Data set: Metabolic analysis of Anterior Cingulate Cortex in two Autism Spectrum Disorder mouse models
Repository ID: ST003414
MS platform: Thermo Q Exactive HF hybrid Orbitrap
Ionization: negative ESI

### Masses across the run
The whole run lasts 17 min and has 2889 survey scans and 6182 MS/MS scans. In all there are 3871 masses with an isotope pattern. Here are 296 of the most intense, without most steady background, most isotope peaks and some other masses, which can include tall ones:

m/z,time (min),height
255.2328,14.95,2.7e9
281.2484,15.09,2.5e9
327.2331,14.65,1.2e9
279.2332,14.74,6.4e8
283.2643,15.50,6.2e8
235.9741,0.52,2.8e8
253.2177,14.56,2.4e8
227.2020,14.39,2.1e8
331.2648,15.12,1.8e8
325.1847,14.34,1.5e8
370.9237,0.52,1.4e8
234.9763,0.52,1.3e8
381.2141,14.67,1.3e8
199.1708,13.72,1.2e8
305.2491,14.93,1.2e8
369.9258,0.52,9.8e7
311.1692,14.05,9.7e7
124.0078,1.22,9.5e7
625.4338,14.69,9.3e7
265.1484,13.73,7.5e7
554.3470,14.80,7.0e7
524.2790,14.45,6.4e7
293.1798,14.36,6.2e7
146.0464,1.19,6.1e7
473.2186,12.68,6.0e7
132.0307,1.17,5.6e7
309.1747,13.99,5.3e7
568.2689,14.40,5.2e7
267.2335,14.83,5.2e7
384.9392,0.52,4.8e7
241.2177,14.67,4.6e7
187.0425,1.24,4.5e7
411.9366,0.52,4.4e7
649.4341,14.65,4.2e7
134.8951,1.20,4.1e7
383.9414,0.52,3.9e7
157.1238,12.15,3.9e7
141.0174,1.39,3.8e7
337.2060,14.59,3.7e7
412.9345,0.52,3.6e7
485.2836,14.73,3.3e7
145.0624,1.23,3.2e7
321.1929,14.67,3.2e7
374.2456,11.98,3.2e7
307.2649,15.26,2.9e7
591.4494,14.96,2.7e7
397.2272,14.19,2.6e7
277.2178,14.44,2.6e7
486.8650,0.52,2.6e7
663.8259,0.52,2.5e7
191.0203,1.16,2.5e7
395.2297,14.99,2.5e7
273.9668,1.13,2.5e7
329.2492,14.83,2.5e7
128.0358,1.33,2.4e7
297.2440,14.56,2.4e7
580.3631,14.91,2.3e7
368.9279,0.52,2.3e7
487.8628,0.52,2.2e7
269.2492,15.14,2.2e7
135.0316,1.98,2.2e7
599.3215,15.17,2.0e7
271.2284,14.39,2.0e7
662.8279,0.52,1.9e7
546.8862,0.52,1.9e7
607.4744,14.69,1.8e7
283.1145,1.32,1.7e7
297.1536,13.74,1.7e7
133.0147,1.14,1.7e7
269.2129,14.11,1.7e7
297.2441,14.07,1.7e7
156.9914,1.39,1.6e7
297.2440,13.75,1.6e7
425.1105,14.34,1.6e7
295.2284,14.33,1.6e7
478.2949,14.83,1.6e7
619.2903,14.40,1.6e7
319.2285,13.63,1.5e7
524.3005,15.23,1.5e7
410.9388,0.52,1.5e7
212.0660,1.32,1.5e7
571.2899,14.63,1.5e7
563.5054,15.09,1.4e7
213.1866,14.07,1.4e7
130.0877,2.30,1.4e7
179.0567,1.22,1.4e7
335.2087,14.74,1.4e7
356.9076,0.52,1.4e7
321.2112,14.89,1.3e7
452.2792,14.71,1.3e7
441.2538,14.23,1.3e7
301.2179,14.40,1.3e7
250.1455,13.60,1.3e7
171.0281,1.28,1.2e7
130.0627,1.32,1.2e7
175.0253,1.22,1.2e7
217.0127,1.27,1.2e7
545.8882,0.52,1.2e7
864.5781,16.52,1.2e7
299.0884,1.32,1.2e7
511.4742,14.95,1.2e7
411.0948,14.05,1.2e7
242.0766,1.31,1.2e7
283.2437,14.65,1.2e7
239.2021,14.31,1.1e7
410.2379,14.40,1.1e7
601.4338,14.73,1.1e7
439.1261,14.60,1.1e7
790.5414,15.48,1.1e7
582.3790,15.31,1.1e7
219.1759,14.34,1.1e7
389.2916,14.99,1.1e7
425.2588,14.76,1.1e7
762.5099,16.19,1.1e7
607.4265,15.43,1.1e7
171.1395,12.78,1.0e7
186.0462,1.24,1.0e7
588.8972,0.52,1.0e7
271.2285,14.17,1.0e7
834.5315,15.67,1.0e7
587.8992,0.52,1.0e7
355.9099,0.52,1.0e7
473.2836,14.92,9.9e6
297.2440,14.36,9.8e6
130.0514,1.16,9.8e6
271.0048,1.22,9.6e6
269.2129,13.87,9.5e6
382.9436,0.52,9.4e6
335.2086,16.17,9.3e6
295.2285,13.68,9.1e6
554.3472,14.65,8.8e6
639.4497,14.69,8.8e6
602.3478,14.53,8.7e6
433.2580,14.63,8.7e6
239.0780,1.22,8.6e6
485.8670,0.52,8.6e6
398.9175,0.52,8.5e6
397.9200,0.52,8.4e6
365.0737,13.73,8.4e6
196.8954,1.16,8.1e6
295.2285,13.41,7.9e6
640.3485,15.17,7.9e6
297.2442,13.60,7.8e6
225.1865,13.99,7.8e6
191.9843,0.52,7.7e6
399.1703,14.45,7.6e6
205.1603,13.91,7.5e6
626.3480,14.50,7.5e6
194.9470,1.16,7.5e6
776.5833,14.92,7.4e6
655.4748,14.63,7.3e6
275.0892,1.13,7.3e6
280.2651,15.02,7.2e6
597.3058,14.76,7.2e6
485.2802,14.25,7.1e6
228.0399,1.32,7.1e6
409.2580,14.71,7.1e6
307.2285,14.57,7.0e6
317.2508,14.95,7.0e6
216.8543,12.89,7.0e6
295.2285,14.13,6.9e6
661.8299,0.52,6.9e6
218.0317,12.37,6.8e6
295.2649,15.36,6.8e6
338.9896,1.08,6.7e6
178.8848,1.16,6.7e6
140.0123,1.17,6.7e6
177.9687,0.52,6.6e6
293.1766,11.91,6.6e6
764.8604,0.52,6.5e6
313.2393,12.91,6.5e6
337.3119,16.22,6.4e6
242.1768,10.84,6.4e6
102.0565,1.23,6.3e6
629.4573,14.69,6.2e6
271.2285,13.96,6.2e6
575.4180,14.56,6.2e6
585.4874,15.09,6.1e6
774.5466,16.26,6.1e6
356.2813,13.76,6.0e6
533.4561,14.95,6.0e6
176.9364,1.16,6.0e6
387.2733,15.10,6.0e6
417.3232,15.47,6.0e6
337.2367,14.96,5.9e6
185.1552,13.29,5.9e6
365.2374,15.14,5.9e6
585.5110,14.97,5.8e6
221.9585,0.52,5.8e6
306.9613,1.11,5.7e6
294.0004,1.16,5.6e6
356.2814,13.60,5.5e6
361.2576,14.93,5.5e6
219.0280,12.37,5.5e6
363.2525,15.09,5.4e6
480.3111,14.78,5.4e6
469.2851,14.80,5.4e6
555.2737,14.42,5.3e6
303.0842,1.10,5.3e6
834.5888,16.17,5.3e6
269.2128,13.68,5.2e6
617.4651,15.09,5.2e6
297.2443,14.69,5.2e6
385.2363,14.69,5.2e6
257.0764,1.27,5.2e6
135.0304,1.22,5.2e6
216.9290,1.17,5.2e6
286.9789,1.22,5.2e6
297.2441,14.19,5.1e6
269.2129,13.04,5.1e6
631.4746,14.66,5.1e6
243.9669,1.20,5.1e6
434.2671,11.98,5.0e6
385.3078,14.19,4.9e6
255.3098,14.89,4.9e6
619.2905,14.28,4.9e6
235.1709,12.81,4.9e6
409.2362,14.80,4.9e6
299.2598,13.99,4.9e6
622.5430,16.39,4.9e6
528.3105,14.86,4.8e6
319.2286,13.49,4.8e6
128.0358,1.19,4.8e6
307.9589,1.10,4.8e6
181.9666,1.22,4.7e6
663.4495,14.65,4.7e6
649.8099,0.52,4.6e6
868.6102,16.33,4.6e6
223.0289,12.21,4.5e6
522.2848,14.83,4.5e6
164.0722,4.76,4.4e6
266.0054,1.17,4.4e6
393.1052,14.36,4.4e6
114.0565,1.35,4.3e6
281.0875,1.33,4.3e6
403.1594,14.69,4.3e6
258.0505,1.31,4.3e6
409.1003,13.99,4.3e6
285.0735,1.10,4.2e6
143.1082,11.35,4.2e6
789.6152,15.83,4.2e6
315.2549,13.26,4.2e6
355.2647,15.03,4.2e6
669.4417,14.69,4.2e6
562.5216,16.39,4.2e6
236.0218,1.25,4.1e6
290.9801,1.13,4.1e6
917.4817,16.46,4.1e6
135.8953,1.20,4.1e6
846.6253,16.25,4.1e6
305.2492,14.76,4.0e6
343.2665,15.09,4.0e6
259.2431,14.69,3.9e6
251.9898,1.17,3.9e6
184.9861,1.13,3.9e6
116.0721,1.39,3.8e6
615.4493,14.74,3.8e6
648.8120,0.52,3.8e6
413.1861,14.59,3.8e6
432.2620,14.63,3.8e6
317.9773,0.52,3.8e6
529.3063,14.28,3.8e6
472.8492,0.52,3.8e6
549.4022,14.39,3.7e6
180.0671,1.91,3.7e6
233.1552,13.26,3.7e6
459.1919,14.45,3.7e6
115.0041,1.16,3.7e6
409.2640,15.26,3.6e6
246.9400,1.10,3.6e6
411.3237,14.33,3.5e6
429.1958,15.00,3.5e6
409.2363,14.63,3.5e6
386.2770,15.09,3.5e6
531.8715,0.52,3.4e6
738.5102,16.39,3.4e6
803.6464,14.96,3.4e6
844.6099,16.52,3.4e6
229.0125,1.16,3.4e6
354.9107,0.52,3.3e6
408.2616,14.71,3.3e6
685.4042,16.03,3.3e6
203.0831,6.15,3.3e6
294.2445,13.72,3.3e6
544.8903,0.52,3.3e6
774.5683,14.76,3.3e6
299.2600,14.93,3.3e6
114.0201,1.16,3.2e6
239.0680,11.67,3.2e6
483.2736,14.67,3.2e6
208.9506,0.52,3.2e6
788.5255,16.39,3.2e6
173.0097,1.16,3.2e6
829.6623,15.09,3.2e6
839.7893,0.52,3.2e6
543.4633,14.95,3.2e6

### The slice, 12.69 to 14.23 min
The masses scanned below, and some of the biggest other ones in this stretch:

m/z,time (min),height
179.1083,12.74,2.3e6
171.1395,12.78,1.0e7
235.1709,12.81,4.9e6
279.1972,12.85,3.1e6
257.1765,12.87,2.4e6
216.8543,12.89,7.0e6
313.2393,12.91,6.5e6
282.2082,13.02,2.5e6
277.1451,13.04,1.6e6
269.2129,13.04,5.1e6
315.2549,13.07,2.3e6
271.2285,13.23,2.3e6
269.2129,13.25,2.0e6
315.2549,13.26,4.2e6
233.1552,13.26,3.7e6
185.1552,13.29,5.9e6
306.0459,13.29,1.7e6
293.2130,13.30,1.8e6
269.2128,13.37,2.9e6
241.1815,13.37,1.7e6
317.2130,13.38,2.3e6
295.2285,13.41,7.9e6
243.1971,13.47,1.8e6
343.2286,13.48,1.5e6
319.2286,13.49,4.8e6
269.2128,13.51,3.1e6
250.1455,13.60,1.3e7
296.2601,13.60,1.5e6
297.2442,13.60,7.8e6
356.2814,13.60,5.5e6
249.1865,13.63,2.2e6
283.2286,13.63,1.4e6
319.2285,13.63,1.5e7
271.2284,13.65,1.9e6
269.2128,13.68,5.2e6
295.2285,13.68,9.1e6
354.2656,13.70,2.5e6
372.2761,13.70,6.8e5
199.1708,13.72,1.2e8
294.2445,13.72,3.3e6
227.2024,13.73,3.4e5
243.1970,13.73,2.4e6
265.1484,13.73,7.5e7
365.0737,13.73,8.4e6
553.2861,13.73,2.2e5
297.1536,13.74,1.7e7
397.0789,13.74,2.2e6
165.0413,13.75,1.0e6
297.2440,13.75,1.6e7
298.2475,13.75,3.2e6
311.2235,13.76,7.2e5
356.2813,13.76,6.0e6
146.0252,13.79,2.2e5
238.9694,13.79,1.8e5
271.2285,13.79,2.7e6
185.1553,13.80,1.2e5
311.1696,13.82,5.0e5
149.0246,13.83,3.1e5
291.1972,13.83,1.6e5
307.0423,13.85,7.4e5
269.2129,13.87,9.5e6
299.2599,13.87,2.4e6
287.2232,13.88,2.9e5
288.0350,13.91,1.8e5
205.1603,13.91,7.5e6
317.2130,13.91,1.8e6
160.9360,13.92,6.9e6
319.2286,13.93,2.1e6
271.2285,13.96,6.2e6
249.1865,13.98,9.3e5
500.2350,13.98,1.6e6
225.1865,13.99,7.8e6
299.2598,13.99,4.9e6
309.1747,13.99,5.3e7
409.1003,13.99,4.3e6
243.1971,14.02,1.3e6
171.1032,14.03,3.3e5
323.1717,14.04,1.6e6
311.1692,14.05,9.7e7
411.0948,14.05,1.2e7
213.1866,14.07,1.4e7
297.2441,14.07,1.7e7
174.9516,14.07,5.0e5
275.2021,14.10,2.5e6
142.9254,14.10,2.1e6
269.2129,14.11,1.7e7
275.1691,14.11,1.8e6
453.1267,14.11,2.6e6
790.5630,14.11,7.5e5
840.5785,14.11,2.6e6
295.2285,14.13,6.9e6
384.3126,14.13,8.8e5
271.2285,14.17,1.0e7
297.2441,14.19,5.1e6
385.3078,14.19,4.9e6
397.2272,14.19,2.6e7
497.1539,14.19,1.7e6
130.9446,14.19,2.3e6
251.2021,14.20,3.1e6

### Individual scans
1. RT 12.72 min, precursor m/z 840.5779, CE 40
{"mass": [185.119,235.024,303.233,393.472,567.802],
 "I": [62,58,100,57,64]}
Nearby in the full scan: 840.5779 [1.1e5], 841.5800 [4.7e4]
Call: Ion formula probably C46H83NO10P-.

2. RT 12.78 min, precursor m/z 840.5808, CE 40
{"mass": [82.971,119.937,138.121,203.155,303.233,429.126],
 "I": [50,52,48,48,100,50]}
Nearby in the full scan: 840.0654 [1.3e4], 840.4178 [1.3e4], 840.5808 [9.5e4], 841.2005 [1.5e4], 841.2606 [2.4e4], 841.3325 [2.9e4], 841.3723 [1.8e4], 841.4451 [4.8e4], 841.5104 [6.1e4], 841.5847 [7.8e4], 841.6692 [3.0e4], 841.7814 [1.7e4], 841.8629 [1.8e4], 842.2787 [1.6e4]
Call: Composition C46H83NO10P-; not identified further. This scan alone may not settle the call.

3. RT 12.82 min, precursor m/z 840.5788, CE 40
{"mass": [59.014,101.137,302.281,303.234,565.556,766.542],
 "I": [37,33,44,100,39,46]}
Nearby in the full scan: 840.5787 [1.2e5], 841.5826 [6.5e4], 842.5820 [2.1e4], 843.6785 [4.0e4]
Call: Composition C46H83NO10P-; not identified further. (p = 0.97) Likely class: Glycerophospholipids.

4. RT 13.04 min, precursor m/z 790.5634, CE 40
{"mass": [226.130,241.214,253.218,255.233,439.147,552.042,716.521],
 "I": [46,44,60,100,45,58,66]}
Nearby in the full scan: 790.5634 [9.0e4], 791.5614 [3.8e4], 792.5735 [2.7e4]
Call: Ion formula probably C42H81NO10P-.

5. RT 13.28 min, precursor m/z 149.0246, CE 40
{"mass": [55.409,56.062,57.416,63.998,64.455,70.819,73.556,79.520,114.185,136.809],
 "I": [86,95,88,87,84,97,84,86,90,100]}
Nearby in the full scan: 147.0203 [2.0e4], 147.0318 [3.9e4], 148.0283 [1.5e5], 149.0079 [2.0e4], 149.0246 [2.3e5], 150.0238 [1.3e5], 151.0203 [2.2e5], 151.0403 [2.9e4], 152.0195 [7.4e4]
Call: Composition C8H5O3-; not identified further. This scan alone may not settle the call. Much of the strong signal is not assigned to this ion.

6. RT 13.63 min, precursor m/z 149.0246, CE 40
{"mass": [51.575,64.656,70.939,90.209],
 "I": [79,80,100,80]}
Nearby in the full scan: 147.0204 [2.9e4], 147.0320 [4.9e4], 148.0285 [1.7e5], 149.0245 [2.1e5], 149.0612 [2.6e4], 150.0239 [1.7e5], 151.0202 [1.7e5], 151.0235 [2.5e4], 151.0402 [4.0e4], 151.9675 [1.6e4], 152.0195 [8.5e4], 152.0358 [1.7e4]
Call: Ion formula probably C8H5O3-. This scan alone may not settle the call. Much of the strong signal is not assigned to this ion.

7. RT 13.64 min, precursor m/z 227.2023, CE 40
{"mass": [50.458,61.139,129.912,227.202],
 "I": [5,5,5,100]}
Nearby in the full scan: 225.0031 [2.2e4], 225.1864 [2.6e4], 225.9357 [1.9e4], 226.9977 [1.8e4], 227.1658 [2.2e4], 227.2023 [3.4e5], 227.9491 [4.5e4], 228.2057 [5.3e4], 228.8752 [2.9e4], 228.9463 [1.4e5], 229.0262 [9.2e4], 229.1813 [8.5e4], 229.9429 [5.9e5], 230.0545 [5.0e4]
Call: Composition C14H27O2-; not identified further. This scan alone may not settle the call.

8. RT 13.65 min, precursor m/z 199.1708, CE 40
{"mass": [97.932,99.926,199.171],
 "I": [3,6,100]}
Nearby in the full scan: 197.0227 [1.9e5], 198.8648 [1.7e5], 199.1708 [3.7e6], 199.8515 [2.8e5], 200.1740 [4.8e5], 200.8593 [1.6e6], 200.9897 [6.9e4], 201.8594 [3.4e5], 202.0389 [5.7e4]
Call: Composition C12H23O2-; not identified further.

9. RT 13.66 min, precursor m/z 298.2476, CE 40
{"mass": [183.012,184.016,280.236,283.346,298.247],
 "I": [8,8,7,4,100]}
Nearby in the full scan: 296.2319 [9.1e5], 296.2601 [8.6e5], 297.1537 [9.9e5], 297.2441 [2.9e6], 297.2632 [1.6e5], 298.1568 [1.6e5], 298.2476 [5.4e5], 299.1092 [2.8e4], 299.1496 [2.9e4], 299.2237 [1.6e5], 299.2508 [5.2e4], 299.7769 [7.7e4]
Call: Composition C18H33O3-; not identified further. The selected precursor is its M+1 isotope peak.

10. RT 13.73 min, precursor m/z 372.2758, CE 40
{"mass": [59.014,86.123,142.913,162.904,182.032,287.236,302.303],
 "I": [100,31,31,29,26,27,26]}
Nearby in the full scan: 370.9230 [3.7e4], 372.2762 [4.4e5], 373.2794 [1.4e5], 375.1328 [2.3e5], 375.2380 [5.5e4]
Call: Ion formula probably C20H38NO5-. This scan alone may not settle the call. Much of the strong signal is not assigned to this ion.

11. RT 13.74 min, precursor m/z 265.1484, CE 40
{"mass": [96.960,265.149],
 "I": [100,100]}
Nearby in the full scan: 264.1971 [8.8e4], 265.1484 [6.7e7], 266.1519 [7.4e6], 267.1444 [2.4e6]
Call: [M-H]- of C12H26O4S; probably Dodecyl sulfate, CCCCCCCCCCCCOS(=O)(=O)O or a near isomer. (p = 0.79)

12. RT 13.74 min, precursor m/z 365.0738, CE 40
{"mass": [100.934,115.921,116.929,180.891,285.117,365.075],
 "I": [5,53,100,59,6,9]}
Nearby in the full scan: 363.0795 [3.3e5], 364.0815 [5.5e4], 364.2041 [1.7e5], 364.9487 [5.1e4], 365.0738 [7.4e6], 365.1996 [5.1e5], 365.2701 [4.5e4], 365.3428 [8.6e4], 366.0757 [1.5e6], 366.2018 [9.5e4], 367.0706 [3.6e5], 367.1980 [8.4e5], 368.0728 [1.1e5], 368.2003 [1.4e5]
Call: Reads as inorganic or metal-containing ion. (p = 0.80)

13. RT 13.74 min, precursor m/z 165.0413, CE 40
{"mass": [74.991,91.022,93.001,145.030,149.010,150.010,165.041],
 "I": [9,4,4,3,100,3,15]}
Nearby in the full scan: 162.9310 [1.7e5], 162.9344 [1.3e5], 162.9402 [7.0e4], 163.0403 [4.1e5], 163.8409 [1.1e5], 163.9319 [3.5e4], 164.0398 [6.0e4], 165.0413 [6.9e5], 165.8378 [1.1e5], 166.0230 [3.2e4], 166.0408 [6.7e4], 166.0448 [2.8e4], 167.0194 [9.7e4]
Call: Candidate ion formulas, none certain: C6H13OS2- 0.11.

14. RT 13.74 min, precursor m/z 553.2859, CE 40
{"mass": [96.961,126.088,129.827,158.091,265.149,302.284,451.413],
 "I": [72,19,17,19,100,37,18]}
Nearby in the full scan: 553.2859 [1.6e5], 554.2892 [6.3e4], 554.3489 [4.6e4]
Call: Comes out with scan 11, and the two masses fit one molecule, C12H26O4S, as [M-H]- there and [2M+Na-2H]- here. From this scan alone: Candidate ion formulas, none certain: C29H45O8S- 0.47.

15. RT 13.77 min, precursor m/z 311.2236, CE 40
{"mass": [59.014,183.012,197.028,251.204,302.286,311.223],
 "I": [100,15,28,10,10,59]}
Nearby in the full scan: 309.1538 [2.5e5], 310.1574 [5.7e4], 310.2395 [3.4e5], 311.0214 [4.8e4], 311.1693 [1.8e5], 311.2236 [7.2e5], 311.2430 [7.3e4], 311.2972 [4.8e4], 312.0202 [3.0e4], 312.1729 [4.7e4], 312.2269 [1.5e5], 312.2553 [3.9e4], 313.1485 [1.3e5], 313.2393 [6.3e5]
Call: Composition C18H31O4-; not identified further. (p = 0.97)

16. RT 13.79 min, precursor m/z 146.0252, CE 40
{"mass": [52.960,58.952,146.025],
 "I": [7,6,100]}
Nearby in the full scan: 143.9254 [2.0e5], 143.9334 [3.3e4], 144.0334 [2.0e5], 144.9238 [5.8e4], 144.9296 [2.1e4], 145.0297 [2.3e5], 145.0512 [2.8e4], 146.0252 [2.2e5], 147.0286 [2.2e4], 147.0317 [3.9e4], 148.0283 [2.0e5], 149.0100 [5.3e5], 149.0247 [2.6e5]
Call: Ion formula probably C8H4NO2-. This scan alone may not settle the call.

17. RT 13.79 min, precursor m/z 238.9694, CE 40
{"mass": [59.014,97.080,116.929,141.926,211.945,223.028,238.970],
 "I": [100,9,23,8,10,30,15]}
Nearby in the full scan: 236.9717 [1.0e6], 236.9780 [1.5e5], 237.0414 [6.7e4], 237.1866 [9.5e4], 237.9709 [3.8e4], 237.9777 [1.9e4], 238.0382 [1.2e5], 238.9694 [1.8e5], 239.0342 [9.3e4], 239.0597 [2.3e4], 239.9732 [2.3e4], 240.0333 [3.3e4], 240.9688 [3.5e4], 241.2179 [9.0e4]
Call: Candidate ion formulas, none certain: C6H7O6S2- 0.20.

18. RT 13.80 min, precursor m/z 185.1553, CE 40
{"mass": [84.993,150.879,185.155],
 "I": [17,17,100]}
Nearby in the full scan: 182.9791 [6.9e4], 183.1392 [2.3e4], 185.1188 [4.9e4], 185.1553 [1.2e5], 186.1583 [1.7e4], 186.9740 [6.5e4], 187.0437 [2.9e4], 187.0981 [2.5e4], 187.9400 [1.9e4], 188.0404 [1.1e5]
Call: Ion formula probably C11H21O2-. This scan alone may not settle the call.

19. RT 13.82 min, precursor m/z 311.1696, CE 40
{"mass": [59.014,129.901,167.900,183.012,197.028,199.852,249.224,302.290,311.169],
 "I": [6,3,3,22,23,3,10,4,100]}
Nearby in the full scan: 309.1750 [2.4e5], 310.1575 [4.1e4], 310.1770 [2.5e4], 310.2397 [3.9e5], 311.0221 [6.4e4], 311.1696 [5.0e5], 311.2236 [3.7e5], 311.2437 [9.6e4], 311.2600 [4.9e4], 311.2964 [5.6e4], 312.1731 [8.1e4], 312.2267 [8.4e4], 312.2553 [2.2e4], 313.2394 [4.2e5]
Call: Ion C17H27O3S-, likely [M-H]- of C17H28O3S; structure open. (p = 0.97).
Candidates for C17H28O3S [M-H]-, with the chance of each:
- 4-undecan-3-ylbenzenesulfonic acid, CCCCCCCCC(CC)c1ccc(S(=O)(=O)O)cc1: 0.05
- 4-undecan-4-ylbenzenesulfonic acid, CCCCCCCC(CCC)c1ccc(S(=O)(=O)O)cc1 (in silico): 0.04
- C11-LAS, CCCCCCC(CCCC)c1ccc(S(=O)(=O)O)cc1: 0.03
- none of these: 0.88

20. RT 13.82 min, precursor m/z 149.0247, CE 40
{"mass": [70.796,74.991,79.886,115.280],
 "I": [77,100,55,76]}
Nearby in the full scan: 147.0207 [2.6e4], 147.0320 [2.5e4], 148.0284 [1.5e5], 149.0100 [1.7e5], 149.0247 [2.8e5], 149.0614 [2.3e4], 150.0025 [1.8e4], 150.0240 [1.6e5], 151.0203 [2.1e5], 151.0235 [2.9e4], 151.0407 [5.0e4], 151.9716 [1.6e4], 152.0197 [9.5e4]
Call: Composition C8H5O3-; not identified further. This scan alone may not settle the call. Much of the strong signal is not assigned to this ion.

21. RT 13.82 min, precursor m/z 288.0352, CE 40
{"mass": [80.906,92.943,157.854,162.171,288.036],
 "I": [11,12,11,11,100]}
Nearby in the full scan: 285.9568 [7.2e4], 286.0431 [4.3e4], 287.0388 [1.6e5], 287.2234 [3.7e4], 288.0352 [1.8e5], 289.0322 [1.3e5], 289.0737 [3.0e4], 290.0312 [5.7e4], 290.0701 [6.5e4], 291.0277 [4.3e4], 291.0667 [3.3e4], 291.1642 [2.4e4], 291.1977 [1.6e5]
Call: Reads as inorganic or metal-containing ion. (p = 0.65)

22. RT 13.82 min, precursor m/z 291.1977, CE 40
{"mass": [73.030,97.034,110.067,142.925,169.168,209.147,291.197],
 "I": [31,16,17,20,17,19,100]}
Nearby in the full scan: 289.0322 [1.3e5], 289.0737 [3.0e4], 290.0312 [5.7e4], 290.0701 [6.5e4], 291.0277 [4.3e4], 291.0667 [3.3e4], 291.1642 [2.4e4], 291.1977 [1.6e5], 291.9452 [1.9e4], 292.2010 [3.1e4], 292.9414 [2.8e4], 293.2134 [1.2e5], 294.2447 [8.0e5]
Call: Ion formula probably C18H27O3-. This scan alone may not settle the call.

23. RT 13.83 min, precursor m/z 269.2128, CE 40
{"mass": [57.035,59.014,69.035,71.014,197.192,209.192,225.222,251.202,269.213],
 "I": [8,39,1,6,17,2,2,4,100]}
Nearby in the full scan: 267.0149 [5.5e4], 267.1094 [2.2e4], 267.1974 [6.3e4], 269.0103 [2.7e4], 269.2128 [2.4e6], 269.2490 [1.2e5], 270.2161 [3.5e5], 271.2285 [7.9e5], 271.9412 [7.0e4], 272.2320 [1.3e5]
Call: Composition C16H29O3-; not identified further. (p = 1.00) Likely class: Fatty Acyls.

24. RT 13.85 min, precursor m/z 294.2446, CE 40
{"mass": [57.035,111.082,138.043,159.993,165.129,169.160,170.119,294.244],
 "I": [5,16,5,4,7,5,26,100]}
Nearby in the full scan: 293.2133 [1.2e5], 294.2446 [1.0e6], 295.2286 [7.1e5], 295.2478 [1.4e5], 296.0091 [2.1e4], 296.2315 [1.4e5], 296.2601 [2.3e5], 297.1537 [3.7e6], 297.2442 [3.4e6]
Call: Ion formula probably C18H32NO2-. (p = 0.89)

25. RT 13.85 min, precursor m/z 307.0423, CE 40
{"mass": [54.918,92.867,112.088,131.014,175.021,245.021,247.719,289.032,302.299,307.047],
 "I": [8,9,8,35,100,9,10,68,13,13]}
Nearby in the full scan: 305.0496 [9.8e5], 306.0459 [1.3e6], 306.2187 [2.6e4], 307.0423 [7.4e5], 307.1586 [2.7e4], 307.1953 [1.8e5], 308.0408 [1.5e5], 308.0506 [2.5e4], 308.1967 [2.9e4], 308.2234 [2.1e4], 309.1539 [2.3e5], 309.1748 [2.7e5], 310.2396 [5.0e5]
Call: Neutral losses: H2O to 289.032.

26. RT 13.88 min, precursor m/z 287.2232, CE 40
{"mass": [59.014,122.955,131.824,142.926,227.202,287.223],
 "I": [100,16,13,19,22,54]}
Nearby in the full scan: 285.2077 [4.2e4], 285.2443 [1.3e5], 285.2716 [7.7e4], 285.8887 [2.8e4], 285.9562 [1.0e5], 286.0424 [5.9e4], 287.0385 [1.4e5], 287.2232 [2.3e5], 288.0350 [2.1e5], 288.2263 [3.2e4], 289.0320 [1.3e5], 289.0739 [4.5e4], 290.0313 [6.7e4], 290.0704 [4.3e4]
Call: Composition C16H31O4-; not identified further. (p = 1.00)

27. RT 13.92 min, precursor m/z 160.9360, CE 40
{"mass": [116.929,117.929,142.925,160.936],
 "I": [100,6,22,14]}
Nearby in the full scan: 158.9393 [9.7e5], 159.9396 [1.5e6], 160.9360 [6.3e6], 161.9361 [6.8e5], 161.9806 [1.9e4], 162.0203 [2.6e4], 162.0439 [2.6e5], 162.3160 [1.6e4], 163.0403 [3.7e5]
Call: Reads as inorganic or metal-containing ion. (p = 0.80)

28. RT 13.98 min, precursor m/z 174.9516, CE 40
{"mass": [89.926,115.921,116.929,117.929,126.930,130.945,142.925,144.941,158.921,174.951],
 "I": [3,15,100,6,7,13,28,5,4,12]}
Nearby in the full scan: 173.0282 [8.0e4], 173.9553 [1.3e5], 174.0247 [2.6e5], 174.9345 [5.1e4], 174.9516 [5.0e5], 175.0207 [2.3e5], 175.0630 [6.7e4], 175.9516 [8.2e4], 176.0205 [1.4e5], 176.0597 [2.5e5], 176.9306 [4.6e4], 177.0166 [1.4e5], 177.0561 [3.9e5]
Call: Reads as inorganic or metal-containing ion. (p = 0.80)

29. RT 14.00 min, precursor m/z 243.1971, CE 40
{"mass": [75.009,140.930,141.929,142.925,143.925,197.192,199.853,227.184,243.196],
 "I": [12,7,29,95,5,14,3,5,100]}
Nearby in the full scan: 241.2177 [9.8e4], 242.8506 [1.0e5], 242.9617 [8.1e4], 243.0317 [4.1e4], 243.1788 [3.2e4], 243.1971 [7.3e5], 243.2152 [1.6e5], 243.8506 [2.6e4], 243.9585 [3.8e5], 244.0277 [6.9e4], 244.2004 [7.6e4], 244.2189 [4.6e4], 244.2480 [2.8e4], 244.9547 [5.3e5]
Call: Neutral losses: CH2O2 to 197.192.

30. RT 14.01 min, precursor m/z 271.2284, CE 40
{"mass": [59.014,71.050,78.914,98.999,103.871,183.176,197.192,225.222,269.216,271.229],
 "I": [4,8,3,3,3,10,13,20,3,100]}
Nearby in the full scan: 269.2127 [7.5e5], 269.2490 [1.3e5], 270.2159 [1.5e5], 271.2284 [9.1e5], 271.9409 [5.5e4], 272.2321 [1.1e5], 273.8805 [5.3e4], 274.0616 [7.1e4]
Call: Composition C16H31O3-; not identified further. (p = 1.00)

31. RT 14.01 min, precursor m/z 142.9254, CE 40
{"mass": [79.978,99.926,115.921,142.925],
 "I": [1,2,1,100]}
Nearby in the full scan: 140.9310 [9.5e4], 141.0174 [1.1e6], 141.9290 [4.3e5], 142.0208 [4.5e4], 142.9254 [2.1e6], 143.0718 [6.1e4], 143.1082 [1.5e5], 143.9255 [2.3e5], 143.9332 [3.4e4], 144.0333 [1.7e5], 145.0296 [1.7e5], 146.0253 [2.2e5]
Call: Ion formula probably C3BrN2-. This scan alone may not settle the call.

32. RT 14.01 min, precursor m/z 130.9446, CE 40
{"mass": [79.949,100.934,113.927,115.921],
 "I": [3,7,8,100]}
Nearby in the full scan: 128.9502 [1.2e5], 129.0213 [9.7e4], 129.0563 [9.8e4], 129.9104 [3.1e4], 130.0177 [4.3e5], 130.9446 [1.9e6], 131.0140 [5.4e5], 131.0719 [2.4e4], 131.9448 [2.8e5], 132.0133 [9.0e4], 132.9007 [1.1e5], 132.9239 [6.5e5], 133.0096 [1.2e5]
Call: Reads as inorganic or metal-containing ion. (p = 0.80)

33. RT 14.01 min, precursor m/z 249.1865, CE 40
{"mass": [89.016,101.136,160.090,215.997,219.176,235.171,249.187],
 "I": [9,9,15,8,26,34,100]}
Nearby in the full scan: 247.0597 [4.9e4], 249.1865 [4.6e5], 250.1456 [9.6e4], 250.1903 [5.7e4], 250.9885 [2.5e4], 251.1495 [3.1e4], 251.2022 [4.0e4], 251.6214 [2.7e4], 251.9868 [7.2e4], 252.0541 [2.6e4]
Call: Ion C16H25O2-, likely [M-H]- of C16H26O2; structure open. (p = 0.97). Likely class: Benzene and substituted derivatives.
Candidates for C16H26O2 [M-H]-, with the chance of each:
- 2,6-ditert-butyl-4-(methoxymethyl)phenol, COCc1cc(C(C)(C)C)c(O)c(C(C)(C)C)c1: 0.23
- 4-(methoxymethyl)-2,6-bis(2-methylpropyl)phenol, COCc1cc(CC(C)C)c(O)c(CC(C)C)c1: 0.06
- Cc1cc(C(C)(C)CC(C)(C)C)cc(CO)c1O: 0.06
- 2,6-di(butan-2-yl)-4-(methoxymethyl)phenol, CCC(C)c1cc(COC)cc(C(C)CC)c1O: 0.04
- none of these: 0.61

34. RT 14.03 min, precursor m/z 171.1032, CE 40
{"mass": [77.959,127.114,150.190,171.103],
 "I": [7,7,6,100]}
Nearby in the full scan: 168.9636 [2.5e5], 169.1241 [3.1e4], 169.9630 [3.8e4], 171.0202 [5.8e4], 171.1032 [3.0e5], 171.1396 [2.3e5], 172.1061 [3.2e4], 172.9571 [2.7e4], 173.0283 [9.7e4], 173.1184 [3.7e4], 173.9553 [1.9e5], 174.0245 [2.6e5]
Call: Composition C9H15O3-; not identified further.

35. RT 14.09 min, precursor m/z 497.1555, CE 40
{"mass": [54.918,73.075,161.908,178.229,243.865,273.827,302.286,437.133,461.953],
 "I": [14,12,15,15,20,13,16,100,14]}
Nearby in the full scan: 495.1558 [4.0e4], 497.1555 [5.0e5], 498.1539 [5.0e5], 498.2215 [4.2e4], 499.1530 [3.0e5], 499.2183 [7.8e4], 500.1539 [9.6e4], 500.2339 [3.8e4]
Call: Neutral losses: C2H4O2 to 437.133.

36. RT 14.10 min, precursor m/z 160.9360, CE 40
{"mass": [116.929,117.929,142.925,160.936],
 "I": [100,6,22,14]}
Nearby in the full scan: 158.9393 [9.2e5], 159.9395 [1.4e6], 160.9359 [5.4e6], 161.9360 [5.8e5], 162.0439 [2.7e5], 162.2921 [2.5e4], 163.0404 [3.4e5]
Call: Reads as inorganic or metal-containing ion. (p = 0.80)

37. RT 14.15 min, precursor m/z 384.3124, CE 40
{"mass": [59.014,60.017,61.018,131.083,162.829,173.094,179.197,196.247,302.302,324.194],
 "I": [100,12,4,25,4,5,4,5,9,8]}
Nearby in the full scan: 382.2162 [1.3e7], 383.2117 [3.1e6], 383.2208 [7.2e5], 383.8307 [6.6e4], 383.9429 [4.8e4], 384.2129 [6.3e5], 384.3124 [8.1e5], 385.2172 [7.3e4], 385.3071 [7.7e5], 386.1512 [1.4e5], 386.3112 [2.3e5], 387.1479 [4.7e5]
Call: Candidate ion formulas, none certain: C22H42NO4- 0.20.

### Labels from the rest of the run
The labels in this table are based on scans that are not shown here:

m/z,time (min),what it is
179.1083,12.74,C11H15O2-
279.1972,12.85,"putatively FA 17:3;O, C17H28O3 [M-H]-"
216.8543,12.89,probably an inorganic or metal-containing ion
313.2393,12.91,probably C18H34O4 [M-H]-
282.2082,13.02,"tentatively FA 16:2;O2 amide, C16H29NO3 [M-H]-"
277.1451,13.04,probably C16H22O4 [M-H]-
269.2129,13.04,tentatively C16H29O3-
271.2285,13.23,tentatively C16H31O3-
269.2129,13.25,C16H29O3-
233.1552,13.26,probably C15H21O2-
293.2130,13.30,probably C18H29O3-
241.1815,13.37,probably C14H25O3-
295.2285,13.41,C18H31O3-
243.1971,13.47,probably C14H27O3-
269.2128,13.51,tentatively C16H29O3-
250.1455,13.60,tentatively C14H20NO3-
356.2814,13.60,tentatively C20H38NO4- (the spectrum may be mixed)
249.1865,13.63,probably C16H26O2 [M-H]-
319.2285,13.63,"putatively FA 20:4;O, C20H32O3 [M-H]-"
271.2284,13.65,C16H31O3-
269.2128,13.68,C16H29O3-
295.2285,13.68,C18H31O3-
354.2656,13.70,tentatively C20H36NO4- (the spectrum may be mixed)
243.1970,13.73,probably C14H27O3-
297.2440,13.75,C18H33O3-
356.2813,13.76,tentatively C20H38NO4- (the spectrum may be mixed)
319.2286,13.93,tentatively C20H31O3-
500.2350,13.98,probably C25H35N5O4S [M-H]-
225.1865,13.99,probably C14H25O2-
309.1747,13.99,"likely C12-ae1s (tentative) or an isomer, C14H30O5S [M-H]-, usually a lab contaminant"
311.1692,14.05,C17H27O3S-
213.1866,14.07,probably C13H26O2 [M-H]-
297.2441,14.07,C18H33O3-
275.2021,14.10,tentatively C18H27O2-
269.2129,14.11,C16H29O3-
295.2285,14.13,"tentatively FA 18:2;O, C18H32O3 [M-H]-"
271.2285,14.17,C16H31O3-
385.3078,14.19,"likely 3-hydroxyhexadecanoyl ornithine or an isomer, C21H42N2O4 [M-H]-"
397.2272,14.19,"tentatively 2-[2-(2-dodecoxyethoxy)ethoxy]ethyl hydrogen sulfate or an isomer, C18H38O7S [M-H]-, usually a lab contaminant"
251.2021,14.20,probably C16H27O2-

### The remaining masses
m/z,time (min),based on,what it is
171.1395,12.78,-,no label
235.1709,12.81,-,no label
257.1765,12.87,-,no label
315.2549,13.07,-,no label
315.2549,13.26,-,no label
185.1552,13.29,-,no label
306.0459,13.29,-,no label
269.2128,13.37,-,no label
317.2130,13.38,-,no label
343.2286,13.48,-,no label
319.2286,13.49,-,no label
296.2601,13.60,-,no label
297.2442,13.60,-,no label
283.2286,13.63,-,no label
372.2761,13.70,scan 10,tentatively C20H38NO5- (the spectrum may be mixed)
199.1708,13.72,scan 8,probably C12H23O2-
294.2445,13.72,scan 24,tentatively C18H32NO2-
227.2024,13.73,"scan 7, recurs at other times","probably C14H27O2- (perhaps background, or a peak's tail)"
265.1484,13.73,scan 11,"likely Dodecyl sulfate or an isomer, C12H26O4S [M-H]-, usually a lab contaminant"
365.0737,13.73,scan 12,probably an inorganic or metal-containing ion
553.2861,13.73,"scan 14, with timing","probably [2M+Na-2H]- of the molecule that gives 265.1484 (likely Dodecyl sulfate or an isomer), usually a lab contaminant"
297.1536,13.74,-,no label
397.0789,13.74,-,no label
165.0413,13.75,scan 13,no label
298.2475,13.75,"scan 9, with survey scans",probably an isotope peak of 297.2440
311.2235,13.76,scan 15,C18H31O4-
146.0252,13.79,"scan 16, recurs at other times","tentatively C8H4NO2- (perhaps background, or a peak's tail)"
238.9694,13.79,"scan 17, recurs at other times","no label (perhaps background, or a peak's tail)"
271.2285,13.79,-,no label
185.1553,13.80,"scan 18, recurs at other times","tentatively C11H21O2- (perhaps background, or a peak's tail)"
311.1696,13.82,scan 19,probably C17H28O3S [M-H]-
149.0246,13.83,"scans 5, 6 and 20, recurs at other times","probably C8H5O3- (the spectrum may be mixed) (perhaps background, or a peak's tail)"
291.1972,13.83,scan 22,tentatively C18H27O3-
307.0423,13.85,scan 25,no label
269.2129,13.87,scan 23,C16H29O3-
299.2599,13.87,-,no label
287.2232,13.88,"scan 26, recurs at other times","C16H31O4- (perhaps background, or a peak's tail)"
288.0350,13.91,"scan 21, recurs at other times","probably an inorganic or metal-containing ion (perhaps background, or a peak's tail)"
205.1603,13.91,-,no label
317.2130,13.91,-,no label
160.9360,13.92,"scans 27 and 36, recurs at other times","probably an inorganic or metal-containing ion (perhaps background, or a peak's tail)"
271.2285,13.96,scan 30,C16H31O3-
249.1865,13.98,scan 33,probably C16H26O2 [M-H]-
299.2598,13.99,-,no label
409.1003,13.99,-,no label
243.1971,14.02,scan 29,no label
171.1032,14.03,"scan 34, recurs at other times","probably C9H15O3- (perhaps background, or a peak's tail)"
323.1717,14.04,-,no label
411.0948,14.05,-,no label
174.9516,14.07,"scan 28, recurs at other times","probably an inorganic or metal-containing ion (perhaps background, or a peak's tail)"
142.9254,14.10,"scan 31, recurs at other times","tentatively C3BrN2- (perhaps background, or a peak's tail)"
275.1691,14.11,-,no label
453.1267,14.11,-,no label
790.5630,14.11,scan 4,tentatively C42H81NO10P-
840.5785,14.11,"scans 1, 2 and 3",tentatively C46H83NO10P-
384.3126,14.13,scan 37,no label
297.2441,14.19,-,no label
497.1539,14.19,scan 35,no label
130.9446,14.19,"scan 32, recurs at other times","probably an inorganic or metal-containing ion (perhaps background, or a peak's tail)"

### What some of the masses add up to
- At 13.73 min, 2 masses probably come from one molecule, likely Dodecyl sulfate or an isomer (C12H26O4S), usually a lab contaminant: 265.1484 [M-H]- and 553.2861 [2M+Na-2H]-.